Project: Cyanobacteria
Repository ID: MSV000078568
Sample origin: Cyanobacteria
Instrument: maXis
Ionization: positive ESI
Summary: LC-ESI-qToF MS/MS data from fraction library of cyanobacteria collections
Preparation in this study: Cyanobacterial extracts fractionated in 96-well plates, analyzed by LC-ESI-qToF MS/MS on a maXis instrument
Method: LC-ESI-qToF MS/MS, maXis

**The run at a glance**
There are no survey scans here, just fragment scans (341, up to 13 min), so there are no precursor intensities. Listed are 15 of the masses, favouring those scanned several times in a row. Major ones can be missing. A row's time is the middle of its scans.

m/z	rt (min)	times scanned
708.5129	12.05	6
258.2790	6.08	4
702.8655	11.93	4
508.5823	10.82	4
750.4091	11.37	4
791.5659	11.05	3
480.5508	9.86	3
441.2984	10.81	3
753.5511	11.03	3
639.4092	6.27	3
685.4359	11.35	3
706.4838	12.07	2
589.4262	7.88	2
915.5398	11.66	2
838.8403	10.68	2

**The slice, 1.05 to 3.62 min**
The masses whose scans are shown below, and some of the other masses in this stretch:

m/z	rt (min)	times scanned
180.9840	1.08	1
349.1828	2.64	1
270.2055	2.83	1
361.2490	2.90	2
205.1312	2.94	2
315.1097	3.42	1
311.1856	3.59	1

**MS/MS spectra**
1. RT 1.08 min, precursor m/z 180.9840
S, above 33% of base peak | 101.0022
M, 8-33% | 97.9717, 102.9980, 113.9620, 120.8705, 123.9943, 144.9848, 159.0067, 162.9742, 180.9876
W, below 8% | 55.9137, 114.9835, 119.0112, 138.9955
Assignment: Best ion formula, uncertain: C6H7Cl2O2+. Possibly formed in the source. Some main peaks are unassigned, so the spectrum may be mixed.

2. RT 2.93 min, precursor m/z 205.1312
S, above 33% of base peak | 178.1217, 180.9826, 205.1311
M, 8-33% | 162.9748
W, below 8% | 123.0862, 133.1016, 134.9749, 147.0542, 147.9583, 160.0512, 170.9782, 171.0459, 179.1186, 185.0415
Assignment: Best ion formula, uncertain: C10H18N2NaO+. This scan alone may not settle the call.

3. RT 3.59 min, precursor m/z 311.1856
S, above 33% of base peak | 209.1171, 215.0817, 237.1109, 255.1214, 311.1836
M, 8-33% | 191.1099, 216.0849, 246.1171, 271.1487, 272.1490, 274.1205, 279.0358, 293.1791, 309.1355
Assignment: Best ion formula, uncertain: C17H27O5+.
Peak assignments: 311.1836 precursor; 255.1214 C13H19O5+ (loss of C4H8); 237.1109 C13H17O4+ (loss of C4H10O); 209.1171 C12H17O3+

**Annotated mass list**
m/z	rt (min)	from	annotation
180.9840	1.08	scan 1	tentatively C6H7Cl2O2+ (the spectrum may be mixed)
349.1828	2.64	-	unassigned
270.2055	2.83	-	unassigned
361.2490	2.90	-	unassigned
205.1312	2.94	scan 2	tentatively C10H18N2NaO+
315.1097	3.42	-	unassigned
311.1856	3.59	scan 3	tentatively C17H27O5+